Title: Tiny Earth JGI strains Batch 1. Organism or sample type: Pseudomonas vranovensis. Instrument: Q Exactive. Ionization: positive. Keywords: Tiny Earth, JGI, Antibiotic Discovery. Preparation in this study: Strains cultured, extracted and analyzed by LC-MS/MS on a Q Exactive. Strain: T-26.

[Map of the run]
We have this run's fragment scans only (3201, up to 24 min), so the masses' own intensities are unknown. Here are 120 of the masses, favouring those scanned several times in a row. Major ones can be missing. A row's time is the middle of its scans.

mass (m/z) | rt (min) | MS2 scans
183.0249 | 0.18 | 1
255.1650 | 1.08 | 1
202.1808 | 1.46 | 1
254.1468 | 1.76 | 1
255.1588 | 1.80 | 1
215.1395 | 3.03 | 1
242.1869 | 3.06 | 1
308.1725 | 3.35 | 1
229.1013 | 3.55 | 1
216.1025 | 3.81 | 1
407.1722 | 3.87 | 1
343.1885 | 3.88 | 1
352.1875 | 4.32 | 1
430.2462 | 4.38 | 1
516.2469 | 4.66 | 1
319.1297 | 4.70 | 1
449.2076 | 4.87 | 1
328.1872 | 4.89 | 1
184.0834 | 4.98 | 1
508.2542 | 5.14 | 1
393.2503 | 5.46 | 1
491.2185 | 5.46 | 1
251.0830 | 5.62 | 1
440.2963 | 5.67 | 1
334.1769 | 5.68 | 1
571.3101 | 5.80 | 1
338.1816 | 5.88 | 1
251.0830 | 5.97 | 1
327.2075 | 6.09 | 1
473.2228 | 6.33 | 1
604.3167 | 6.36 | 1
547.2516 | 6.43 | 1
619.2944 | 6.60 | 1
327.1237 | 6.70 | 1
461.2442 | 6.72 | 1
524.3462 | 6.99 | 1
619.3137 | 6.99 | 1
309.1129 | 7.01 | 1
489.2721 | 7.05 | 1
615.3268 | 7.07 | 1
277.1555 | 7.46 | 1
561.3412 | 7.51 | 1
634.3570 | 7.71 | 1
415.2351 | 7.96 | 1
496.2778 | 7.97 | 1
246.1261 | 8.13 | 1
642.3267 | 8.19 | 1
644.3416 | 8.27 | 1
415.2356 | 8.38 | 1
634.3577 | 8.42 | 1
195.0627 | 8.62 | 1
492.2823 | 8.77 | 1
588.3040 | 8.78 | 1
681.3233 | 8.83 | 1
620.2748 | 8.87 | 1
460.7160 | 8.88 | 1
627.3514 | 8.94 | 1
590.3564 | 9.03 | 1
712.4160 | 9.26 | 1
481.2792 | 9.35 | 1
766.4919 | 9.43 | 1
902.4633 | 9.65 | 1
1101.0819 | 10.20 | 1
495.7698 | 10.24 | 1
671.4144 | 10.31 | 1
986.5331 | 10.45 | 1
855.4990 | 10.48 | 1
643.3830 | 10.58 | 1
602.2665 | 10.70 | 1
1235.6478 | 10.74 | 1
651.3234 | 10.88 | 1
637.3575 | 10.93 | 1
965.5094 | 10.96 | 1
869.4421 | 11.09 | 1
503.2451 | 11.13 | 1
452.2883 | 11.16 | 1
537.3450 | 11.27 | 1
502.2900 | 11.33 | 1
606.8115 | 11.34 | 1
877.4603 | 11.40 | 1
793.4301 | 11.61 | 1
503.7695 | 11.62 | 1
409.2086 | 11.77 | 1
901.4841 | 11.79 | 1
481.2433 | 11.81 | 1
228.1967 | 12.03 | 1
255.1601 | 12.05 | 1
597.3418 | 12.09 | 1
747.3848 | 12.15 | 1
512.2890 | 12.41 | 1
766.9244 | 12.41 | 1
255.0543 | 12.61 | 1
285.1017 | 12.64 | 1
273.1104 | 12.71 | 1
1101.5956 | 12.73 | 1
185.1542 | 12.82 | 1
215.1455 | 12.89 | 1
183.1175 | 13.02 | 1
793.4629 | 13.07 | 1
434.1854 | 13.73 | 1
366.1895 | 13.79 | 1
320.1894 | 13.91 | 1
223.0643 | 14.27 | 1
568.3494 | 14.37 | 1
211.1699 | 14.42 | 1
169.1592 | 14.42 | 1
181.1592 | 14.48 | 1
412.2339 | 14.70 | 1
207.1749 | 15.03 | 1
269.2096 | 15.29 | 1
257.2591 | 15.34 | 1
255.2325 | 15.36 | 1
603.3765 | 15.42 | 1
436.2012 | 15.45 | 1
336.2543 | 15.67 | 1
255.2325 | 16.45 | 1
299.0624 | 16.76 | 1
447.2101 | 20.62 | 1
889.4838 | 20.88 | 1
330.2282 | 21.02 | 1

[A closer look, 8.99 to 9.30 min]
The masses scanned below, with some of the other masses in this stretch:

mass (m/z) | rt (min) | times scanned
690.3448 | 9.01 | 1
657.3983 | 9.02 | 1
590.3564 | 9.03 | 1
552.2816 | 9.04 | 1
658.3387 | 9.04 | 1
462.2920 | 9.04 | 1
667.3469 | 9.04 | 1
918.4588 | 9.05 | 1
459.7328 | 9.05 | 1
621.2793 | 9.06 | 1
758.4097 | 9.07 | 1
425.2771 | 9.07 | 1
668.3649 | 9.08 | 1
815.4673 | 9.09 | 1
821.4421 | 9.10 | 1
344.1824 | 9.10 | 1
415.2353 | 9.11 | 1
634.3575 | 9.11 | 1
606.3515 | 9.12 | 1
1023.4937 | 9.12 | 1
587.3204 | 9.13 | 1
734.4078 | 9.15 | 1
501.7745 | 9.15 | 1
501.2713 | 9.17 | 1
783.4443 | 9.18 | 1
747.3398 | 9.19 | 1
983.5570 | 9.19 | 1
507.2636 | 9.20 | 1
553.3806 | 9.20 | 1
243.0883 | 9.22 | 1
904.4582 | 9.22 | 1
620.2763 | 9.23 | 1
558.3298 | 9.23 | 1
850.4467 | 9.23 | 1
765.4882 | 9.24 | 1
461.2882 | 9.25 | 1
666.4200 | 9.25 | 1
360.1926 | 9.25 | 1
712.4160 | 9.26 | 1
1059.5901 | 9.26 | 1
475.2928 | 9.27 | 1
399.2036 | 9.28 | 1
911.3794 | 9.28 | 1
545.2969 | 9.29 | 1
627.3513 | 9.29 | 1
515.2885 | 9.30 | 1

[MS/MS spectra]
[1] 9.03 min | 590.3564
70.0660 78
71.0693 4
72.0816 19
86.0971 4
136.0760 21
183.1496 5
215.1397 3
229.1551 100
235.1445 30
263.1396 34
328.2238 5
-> Ion C30H48N5O7+, likely [M+H]+ of C30H47N5O7; structure open. (p = 0.96). Class: Polypeptides.
Peak formulas, by exact mass:
  328.2238 C16H30N3O4+
  263.1396 C14H19N2O3+
  235.1445 C13H19N2O2+
  229.1551 C11H21N2O3+
  183.1496 C10H19N2O+
  136.0760 C8H10NO+
  72.0816 C4H10N+
  70.0660 C4H8N+

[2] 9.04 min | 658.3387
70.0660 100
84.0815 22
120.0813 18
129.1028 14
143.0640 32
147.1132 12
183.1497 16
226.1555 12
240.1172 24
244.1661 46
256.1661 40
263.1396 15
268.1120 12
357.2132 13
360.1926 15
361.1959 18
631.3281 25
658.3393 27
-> Ion C32H48N7O6S+, likely [M+H]+ of C32H47N7O6S; structure open. (p = 0.83).
Peak formulas, by exact mass:
  658.3393 C32H48N7O6S+ (precursor)
  631.3281 C31H47N6O6S+
  268.1120 C12H18N3O2S+
  263.1396 C14H19N2O3+
  256.1661 C12H22N3O3+
  244.1661 C11H22N3O3+
  240.1172 C11H18N3OS+
  226.1555 C11H20N3O2+
  183.1497 C10H19N2O+
  147.1132 C6H15N2O2+
  143.0640 C6H11N2S+
  129.1028 C6H13N2O+
  120.0813 C8H10N+
  84.0815 C5H10N+
  70.0660 C4H8N+

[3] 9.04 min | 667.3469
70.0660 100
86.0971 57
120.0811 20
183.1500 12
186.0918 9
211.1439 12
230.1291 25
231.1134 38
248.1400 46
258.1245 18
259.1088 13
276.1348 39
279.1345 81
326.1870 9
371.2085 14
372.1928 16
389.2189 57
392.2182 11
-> Ion C34H47N6O8+, likely [M+H]+ of C34H46N6O8; structure open. (p = 0.99).
Peak formulas, by exact mass:
  392.2182 C18H28N6O4+•
  372.1928 C20H26N3O4+
  326.1870 C19H24N3O2+
  279.1345 C14H19N2O4+
  276.1348 C14H18N3O3+
  259.1088 C14H15N2O3+
  258.1245 C14H16N3O2+
  248.1400 C13H18N3O2+
  231.1134 C13H15N2O2+
  230.1291 C13H16N3O+
  186.0918 C12H12NO+
  183.1500 C10H19N2O+
  120.0811 C8H10N+
  86.0971 C5H12N+
  70.0660 C4H8N+

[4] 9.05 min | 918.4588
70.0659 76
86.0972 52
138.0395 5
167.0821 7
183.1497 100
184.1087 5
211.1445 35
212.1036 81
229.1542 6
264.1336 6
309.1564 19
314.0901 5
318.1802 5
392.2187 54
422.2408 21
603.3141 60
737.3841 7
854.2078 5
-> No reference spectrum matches. Formula: undetermined. Small ions: 167.0821 C8H11N2O2+, 86.0972 C5H12N+. Often a marker: 86.0972 (leucine or isoleucine immonium); isomers are possible.

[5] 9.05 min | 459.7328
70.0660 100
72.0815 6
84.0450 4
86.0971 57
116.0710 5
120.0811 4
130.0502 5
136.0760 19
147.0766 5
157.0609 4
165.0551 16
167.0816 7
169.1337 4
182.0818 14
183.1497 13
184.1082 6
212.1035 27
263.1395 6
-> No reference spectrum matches. Formula: undetermined. Small ions: 167.0816 C8H11N2O2+, 136.0760 C8H10NO+, 116.0710 C5H10NO2+, 86.0971 C5H12N+, 72.0815 C4H10N+. Often a marker: 136.0760 (tyrosine immonium), 86.0971 (leucine or isoleucine immonium); isomers are possible.

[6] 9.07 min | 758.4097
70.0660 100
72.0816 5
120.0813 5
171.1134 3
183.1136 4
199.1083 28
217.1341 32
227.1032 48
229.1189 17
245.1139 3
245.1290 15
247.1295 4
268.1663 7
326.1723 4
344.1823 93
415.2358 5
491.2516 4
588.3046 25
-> Ion C37H56N7O10+, likely [M+H]+ of C37H55N7O10; structure open. (p = 0.99).
Peak formulas, by exact mass:
  588.3046 C29H42N5O8+
  415.2358 C22H31N4O4+
  344.1823 C15H26N3O6+
  326.1723 C15H24N3O5+
  268.1663 C13H22N3O3+
  245.1290 C14H17N2O2+
  229.1189 C10H17N2O4+
  227.1032 C10H15N2O4+
  217.1341 C13H17N2O+
  199.1083 C9H15N2O3+
  120.0813 C8H10N+
  72.0816 C4H10N+
  70.0660 C4H8N+
Chance of each structure for C37H55N7O10 [M+H]+:
  CC(NC(=O)C(N)C(C)C)C(=O)N1CCCC1C(=O)NC(Cc1ccccc1)C(=O)N1CCCC1C(=O)NC(CCC(=O)O)C(=O)NC(C(=O)O)C(C)C (in silico): 19%
  none of these: 81%

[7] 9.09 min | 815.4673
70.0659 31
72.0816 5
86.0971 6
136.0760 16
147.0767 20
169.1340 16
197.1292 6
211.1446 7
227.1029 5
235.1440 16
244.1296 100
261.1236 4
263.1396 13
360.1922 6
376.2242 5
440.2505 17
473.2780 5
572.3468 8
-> Ion C40H63N8O10+, likely [M+H]+ of C40H62N8O10; structure open. (p = 0.94).
Peak formulas, by exact mass:
  572.3468 C30H46N5O6+
  440.2505 C19H38NO10+
  376.2242 C20H30N3O4+
  360.1922 C19H26N3O4+
  263.1396 C14H19N2O3+
  261.1236 C14H17N2O3+
  244.1296 C10H18N3O4+
  227.1029 C10H15N2O4+
  211.1446 C11H19N2O2+
  197.1292 C10H17N2O2+
  169.1340 C9H17N2O+
  147.0767 C5H11N2O3+
  136.0760 C8H10NO+
  86.0971 C5H12N+
  72.0816 C4H10N+
  70.0659 C4H8N+

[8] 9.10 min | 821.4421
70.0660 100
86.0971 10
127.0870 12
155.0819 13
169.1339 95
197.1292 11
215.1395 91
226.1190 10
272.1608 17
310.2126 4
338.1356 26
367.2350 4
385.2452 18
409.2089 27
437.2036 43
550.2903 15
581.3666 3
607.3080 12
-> Ion C38H61N8O12+, likely [M+H]+ of C38H60N8O12; structure open. (p = 0.95). Class: Polypeptides.
Peak formulas, by exact mass:
  338.1356 C15H20N3O6+
  272.1608 C12H22N3O4+
  226.1190 C10H16N3O3+
  215.1395 C10H19N2O3+
  197.1292 C10H17N2O2+
  169.1339 C9H17N2O+
  155.0819 C7H11N2O2+
  127.0870 C6H11N2O+
  86.0971 C5H12N+
  70.0660 C4H8N+
Chance of each structure for C38H60N8O12 [M+H]+:
  CC(C)CC(NC(=O)C(NC(=O)C1CCCN1C(=O)C(CCC(=O)O)NC(=O)C1CCC(=O)N1)C(C)C)C(=O)NCC(=O)N1CCCC1C(=O)NC(C(=O)O)C(C)C (in silico): 19%
  none of these: 81%

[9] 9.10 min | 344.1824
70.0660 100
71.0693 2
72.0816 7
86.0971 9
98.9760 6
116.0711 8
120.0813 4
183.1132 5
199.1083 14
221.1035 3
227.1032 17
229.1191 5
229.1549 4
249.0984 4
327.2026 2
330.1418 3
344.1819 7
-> Tentatively Pro-Glu-Val, CC(C)C(NC(=O)C(CCC(=O)O)NC(=O)C1CCCN1)C(=O)O or a related isomer (C15H25N3O6, [M+H]+). (p = 0.53).
Peak formulas, by exact mass:
  344.1819 C15H26N3O6+ (precursor)
  229.1191 C10H17N2O4+
  227.1032 C10H15N2O4+
  199.1083 C9H15N2O3+
  183.1132 C9H15N2O2+
  116.0711 C5H10NO2+
  86.0971 C5H12N+
  72.0816 C4H10N+
  70.0660 C4H8N+
Chance of each structure for C15H25N3O6 [M+H]+:
  Pro-Glu-Val, CC(C)C(NC(=O)C(CCC(=O)O)NC(=O)C1CCCN1)C(=O)O: 22%
  none of these: 78%

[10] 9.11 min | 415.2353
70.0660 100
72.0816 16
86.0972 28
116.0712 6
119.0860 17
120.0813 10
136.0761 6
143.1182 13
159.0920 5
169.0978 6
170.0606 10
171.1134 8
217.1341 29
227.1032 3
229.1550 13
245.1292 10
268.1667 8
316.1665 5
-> Ion C22H31N4O4+, likely [M+H]+ of C22H30N4O4; structure open. (p = 0.95). Class: Carboxylic acids and derivatives.
Peak formulas, by exact mass:
  316.1665 C17H22N3O3+
  268.1667 C13H22N3O3+
  245.1292 C14H17N2O2+
  229.1550 C11H21N2O3+
  217.1341 C13H17N2O+
  171.1134 C8H15N2O2+
  170.0606 C11H8NO+
  169.0978 C8H13N2O2+
  159.0920 C10H11N2+
  143.1182 C7H15N2O+
  136.0761 C8H10NO+
  120.0813 C8H10N+
  119.0860 C9H11+
  116.0712 C5H10NO2+
  86.0972 C5H12N+
  72.0816 C4H10N+
  70.0660 C4H8N+
Chance of each structure for C22H30N4O4 [M+H]+:
  CC1NC(=O)C(C(C)C)NC(=O)C(Cc2ccccc2)NC(=O)C2CCCN2C1=O (in silico): 6%
  CC1NC(=O)C2CCCN2C(=O)C(Cc2ccccc2)NC(=O)C(C(C)C)NC1=O (in silico): 6%
  none of these: 88%

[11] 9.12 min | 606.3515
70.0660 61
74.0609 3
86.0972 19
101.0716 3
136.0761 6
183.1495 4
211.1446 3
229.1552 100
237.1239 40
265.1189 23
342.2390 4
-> Ion C30H48N5O8+, likely [M+H]+ of C30H47N5O8; structure open. (p = 0.99). Class: Polypeptides.
Peak formulas, by exact mass:
  265.1189 C13H17N2O4+
  237.1239 C12H17N2O3+
  229.1552 C11H21N2O3+
  183.1495 C10H19N2O+
  136.0761 C8H10NO+
  86.0972 C5H12N+
  70.0660 C4H8N+

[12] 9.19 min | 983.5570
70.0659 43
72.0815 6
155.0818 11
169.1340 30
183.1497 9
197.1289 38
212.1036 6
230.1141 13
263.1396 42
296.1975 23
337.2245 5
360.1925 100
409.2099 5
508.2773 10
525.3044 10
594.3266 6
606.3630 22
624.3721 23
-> Ion C48H75N10O12+, likely [M+H]+ of C48H74N10O12; structure open. (p = 0.78).
Peak formulas, by exact mass:
  360.1925 C19H26N3O4+
  337.2245 C17H29N4O3+
  296.1975 C15H26N3O3+
  263.1396 C14H19N2O3+
  230.1141 C9H16N3O4+
  212.1036 C9H14N3O3+
  197.1289 C10H17N2O2+
  183.1497 C10H19N2O+
  169.1340 C9H17N2O+
  155.0818 C7H11N2O2+
  72.0815 C4H10N+
  70.0659 C4H8N+

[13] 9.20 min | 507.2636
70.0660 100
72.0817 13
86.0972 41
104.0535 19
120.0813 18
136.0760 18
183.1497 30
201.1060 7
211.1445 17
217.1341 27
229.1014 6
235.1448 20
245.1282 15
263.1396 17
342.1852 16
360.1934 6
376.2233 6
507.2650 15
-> Ion C25H39N4O5S+, likely [M+H]+ of C25H38N4O5S; structure open. (p = 0.74).
Peak formulas, by exact mass:
  507.2650 C25H39N4O5S+ (precursor)
  360.1934 C19H26N3O4+
  263.1396 C14H19N2O3+
  235.1448 C13H19N2O2+
  217.1341 C13H17N2O+
  211.1445 C11H19N2O2+
  201.1060 C9H17N2OS+
  183.1497 C10H19N2O+
  136.0760 C8H10NO+
  120.0813 C8H10N+
  104.0535 C4H10NS+
  86.0972 C5H12N+
  72.0817 C4H10N+
  70.0660 C4H8N+
Chance of each structure for C25H38N4O5S [M+H]+:
  CCC(C)C(NC(=O)C1CCCN1C(=O)C(N)CCSC)C(=O)NC(Cc1ccccc1)C(=O)O (in silico): 15%
  none of these: 85%

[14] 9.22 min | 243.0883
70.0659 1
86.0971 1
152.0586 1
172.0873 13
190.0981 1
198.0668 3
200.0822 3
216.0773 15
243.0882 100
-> [M+H]+ of lumichrome (C12H10N4O2); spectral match. Cc1cc2nc3[nH]c(=O)[nH]c(=O)c3nc2cc1C. Compound class: Pteridines and derivatives.
Peak formulas, by exact mass:
  243.0882 C12H11N4O2+ (precursor)
  216.0773 C11H10N3O2+
  200.0822 C11H10N3O+
  198.0668 C11H8N3O+
  172.0873 C10H10N3+

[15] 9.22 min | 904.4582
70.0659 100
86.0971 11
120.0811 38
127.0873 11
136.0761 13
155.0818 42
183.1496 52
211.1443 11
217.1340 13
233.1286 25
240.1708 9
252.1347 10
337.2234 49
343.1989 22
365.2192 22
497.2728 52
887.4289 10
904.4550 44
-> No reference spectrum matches. Formula: undetermined. Small ions: 155.0818 C7H11N2O2+, 136.0761 C8H10NO+, 127.0873 C6H11N2O+, 120.0811 C8H10N+, 86.0971 C5H12N+. Often a marker: 120.0811 (phenylalanine immonium); isomers are possible.

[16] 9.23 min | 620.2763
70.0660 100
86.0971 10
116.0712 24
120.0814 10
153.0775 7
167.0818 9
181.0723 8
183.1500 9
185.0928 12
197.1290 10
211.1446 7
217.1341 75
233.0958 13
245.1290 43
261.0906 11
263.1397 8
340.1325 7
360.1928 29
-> Ion C29H42N5O8S+, likely [M+H]+ of C29H41N5O8S; structure open. (p = 0.96).
Peak formulas, by exact mass:
  263.1397 C14H19N2O3+
  245.1290 C14H17N2O2+
  233.0958 C9H17N2O3S+
  217.1341 C13H17N2O+
  211.1446 C11H19N2O2+
  197.1290 C10H17N2O2+
  185.0928 C8H13N2O3+
  183.1500 C10H19N2O+
  167.0818 C8H11N2O2+
  153.0775 C6H9N4O+
  120.0814 C8H10N+
  116.0712 C5H10NO2+
  86.0971 C5H12N+
  70.0660 C4H8N+
Chance of each structure for C29H41N5O8S [M+H]+:
  CSCCC(NC(=O)C(N)CCC(=O)O)C(=O)N1CCCC1C(=O)NC(Cc1ccccc1)C(=O)N1CCCC1C(=O)O (in silico): 23%
  none of these: 77%

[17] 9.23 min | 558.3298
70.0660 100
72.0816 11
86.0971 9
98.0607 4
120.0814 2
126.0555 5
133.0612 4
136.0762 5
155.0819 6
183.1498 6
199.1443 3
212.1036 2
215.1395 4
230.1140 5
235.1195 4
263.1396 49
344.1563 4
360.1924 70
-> Ion C29H44N5O6+, likely [M+H]+ of C29H43N5O6; structure open. (p = 0.96).
Peak formulas, by exact mass:
  360.1924 C19H26N3O4+
  263.1396 C14H19N2O3+
  230.1140 C9H16N3O4+
  215.1395 C10H19N2O3+
  183.1498 C10H19N2O+
  155.0819 C7H11N2O2+
  136.0762 C8H10NO+
  133.0612 C4H9N2O3+
  126.0555 C6H8NO2+
  98.0607 C5H8NO+
  86.0971 C5H12N+
  72.0816 C4H10N+
  70.0660 C4H8N+
Chance of each structure for C29H43N5O6 [M+H]+:
  CC(C)C(N)C(=O)NC(C(=O)N1CCCC1C(=O)N1CCCC1C(=O)NC(Cc1ccccc1)C(=O)O)C(C)C: 59%
  none of these: 41%

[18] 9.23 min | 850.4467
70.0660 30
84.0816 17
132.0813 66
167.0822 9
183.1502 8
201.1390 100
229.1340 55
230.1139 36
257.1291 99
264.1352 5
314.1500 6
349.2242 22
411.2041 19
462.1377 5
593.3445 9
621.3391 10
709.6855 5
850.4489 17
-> Tentative composition C42H60N9O10+. (p = 0.51).
Peak formulas, by exact mass:
  850.4489 C42H60N9O10+ (precursor)
  593.3445 C31H49N2O9+
  411.2041 C22H27N4O4+
  264.1352 C13H18N3O3+
  257.1291 C15H17N2O2+
  230.1139 C9H16N3O4+
  229.1340 C14H17N2O+
  201.1390 C13H17N2+
  183.1502 C10H19N2O+
  167.0822 C8H11N2O2+
  132.0813 C9H10N+
  84.0816 C5H10N+
  70.0660 C4H8N+

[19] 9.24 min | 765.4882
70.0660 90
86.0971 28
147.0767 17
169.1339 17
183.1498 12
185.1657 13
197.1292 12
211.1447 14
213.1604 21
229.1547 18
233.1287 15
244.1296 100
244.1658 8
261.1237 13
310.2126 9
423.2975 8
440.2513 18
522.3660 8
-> Ion C37H65N8O9+, likely [M+H]+ of C37H64N8O9; structure open. A better scan would help confirm this. (p = 0.72).
Peak formulas, by exact mass:
  440.2513 C20H34N5O6+
  261.1237 C14H17N2O3+
  244.1658 C11H22N3O3+
  244.1296 C10H18N3O4+
  233.1287 C13H17N2O2+
  229.1547 C11H21N2O3+
  213.1604 C11H21N2O2+
  211.1447 C11H19N2O2+
  197.1292 C10H17N2O2+
  185.1657 C10H21N2O+
  183.1498 C10H19N2O+
  169.1339 C9H17N2O+
  147.0767 C5H11N2O3+
  86.0971 C5H12N+
  70.0660 C4H8N+

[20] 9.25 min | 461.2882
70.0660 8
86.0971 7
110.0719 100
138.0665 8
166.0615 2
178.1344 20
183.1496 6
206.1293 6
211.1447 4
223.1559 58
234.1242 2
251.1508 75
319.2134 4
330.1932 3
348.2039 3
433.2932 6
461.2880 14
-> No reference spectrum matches. Ranked ion formulas (unconfirmed): C23H37N6O4+, score 0.13. Small ions: 138.0665 C6H8N3O+, 110.0719 C5H8N3+, 86.0971 C5H12N+. Often a marker: 110.0719 (histidine immonium); isomers are possible.

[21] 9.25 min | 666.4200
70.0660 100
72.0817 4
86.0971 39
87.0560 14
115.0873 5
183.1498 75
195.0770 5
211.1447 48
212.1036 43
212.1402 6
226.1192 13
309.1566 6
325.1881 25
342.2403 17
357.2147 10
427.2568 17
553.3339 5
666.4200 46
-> Tentative composition C32H56N7O8+. (p = 0.51).
Peak formulas, by exact mass:
  666.4200 C32H56N7O8+ (precursor)
  427.2568 C20H35N4O6+
  357.2147 C16H29N4O5+
  342.2403 C17H32N3O4+
  325.1881 C15H25N4O4+
  309.1566 C14H21N4O4+
  226.1192 C10H16N3O3+
  212.1402 C10H18N3O2+
  212.1036 C9H14N3O3+
  211.1447 C11H19N2O2+
  195.0770 C9H11N2O3+
  183.1498 C10H19N2O+
  115.0873 C5H11N2O+
  87.0560 C3H7N2O+
  86.0971 C5H12N+
  72.0817 C4H10N+
  70.0660 C4H8N+

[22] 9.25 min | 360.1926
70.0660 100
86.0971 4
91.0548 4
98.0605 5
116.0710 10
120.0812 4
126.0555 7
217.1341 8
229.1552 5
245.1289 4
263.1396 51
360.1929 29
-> Tentatively Pro-Pro-Phe, O=C(O)C(Cc1ccccc1)NC(=O)C1CCCN1C(=O)C1CCCN1 or a related isomer (C19H25N3O4, [M+H]+). (p = 0.52). Class: Polypeptides.
Peak formulas, by exact mass:
  360.1929 C19H26N3O4+ (precursor)
  263.1396 C14H19N2O3+
  245.1289 C14H17N2O2+
  229.1552 C11H21N2O3+
  217.1341 C13H17N2O+
  126.0555 C6H8NO2+
  120.0812 C8H10N+
  116.0710 C5H10NO2+
  98.0605 C5H8NO+
  70.0660 C4H8N+
Chance of each structure for C19H25N3O4 [M+H]+:
  Pro-Pro-Phe, O=C(O)C(Cc1ccccc1)NC(=O)C1CCCN1C(=O)C1CCCN1: 42%
  none of these: 58%

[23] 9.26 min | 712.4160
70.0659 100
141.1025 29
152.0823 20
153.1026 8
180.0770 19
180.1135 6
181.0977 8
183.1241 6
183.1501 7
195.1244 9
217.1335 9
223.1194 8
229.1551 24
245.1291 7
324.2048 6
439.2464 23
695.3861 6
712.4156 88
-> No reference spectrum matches. Formula: undetermined. Small ions: 153.1026 C8H13N2O+, 152.0823 C7H10N3O+, 141.1025 C7H13N2O+.

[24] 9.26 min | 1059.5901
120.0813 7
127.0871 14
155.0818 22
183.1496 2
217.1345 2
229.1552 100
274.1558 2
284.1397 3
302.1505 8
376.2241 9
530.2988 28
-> The ion is C54H79N10O12+. (p = 0.96).
Peak formulas, by exact mass:
  376.2241 C20H30N3O4+
  302.1505 C16H20N3O3+
  229.1552 C11H21N2O3+
  155.0818 C7H11N2O2+
  127.0871 C6H11N2O+
  120.0813 C8H10N+

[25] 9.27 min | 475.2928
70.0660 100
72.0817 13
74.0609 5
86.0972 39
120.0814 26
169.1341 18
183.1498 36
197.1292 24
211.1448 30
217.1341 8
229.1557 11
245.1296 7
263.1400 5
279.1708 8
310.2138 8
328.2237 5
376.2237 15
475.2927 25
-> Ion C25H39N4O5+, likely [M+H]+ of C25H38N4O5; structure open. (p = 0.92). Class: Polypeptides.
Peak formulas, by exact mass:
  475.2927 C25H39N4O5+ (precursor)
  376.2237 C20H30N3O4+
  328.2237 C16H30N3O4+
  310.2138 C16H28N3O3+
  279.1708 C15H23N2O3+
  263.1400 C14H19N2O3+
  245.1296 C14H17N2O2+
  229.1557 C11H21N2O3+
  217.1341 C13H17N2O+
  211.1448 C11H19N2O2+
  197.1292 C10H17N2O2+
  183.1498 C10H19N2O+
  169.1341 C9H17N2O+
  120.0814 C8H10N+
  86.0972 C5H12N+
  74.0609 C3H8NO+
  72.0817 C4H10N+
  70.0660 C4H8N+
Chance of each structure for C25H38N4O5 [M+H]+:
  CC(C)CC(NC(=O)C1CCCN1C(=O)C(N)C(C)C)C(=O)NC(Cc1ccccc1)C(=O)O (in silico): 9%
  CCC(C)C(NC(=O)C1CCCN1C(=O)C(N)C(C)C)C(=O)NC(Cc1ccccc1)C(=O)O (in silico): 4%
  none of these: 87%

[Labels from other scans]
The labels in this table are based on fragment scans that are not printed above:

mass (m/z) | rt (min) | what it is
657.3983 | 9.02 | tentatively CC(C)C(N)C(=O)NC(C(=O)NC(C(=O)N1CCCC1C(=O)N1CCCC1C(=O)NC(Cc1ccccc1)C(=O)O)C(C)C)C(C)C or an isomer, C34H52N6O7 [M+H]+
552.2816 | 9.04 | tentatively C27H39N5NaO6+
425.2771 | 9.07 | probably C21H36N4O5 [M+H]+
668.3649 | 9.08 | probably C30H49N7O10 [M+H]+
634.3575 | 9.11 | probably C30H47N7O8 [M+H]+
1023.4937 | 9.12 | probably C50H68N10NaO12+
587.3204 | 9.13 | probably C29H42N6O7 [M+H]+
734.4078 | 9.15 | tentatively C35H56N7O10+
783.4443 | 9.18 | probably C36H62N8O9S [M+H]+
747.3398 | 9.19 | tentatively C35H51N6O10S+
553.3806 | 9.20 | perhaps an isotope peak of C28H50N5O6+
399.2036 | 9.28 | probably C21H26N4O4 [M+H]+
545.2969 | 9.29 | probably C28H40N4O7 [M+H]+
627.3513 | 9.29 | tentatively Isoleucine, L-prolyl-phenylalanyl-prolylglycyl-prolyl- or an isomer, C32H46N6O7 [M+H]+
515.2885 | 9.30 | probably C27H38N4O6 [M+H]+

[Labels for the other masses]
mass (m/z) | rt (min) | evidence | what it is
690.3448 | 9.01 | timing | probably [M+Na]+ of the molecule that gives 668.3649 (C30H49N7O10)
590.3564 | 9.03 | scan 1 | probably C30H47N5O7 [M+H]+
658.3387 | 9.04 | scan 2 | probably C32H47N7O6S [M+H]+
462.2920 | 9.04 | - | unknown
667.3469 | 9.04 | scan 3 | probably C34H46N6O8 [M+H]+
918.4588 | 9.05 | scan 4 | unknown
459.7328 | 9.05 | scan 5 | unknown
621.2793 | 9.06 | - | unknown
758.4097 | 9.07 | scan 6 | probably C37H55N7O10 [M+H]+
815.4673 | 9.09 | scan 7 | probably C40H62N8O10 [M+H]+
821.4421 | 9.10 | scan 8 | probably C38H60N8O12 [M+H]+
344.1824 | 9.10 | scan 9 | tentatively Pro-Glu-Val or an isomer, C15H25N3O6 [M+H]+
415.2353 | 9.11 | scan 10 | probably C22H30N4O4 [M+H]+
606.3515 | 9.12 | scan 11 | probably C30H47N5O8 [M+H]+
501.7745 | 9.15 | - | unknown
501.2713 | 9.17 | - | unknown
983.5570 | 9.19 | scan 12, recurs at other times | probably C48H74N10O12 [M+H]+ (perhaps background, or a peak's tail)
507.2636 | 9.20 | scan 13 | probably C25H38N4O5S [M+H]+
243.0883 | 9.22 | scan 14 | putatively lumichrome, C12H10N4O2 [M+H]+
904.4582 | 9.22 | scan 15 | unknown
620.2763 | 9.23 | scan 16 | probably C29H41N5O8S [M+H]+
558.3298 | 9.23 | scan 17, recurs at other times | probably C29H43N5O6 [M+H]+ (perhaps background, or a peak's tail)
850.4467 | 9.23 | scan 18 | tentatively C42H60N9O10+
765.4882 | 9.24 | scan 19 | probably C37H64N8O9 [M+H]+
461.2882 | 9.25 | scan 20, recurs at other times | unknown (perhaps background, or a peak's tail)
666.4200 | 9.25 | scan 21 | tentatively C32H56N7O8+
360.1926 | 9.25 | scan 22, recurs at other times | tentatively Pro-Pro-Phe or an isomer, C19H25N3O4 [M+H]+ (perhaps background, or a peak's tail)
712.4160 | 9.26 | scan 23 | unknown
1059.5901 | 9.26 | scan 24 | C54H79N10O12+
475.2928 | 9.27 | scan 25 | probably C25H38N4O5 [M+H]+
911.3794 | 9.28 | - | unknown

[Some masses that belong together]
- At 9.08 min, 2 masses probably come from one molecule, C30H49N7O10: 668.3649 [M+H]+ and 690.3448 [M+Na]+.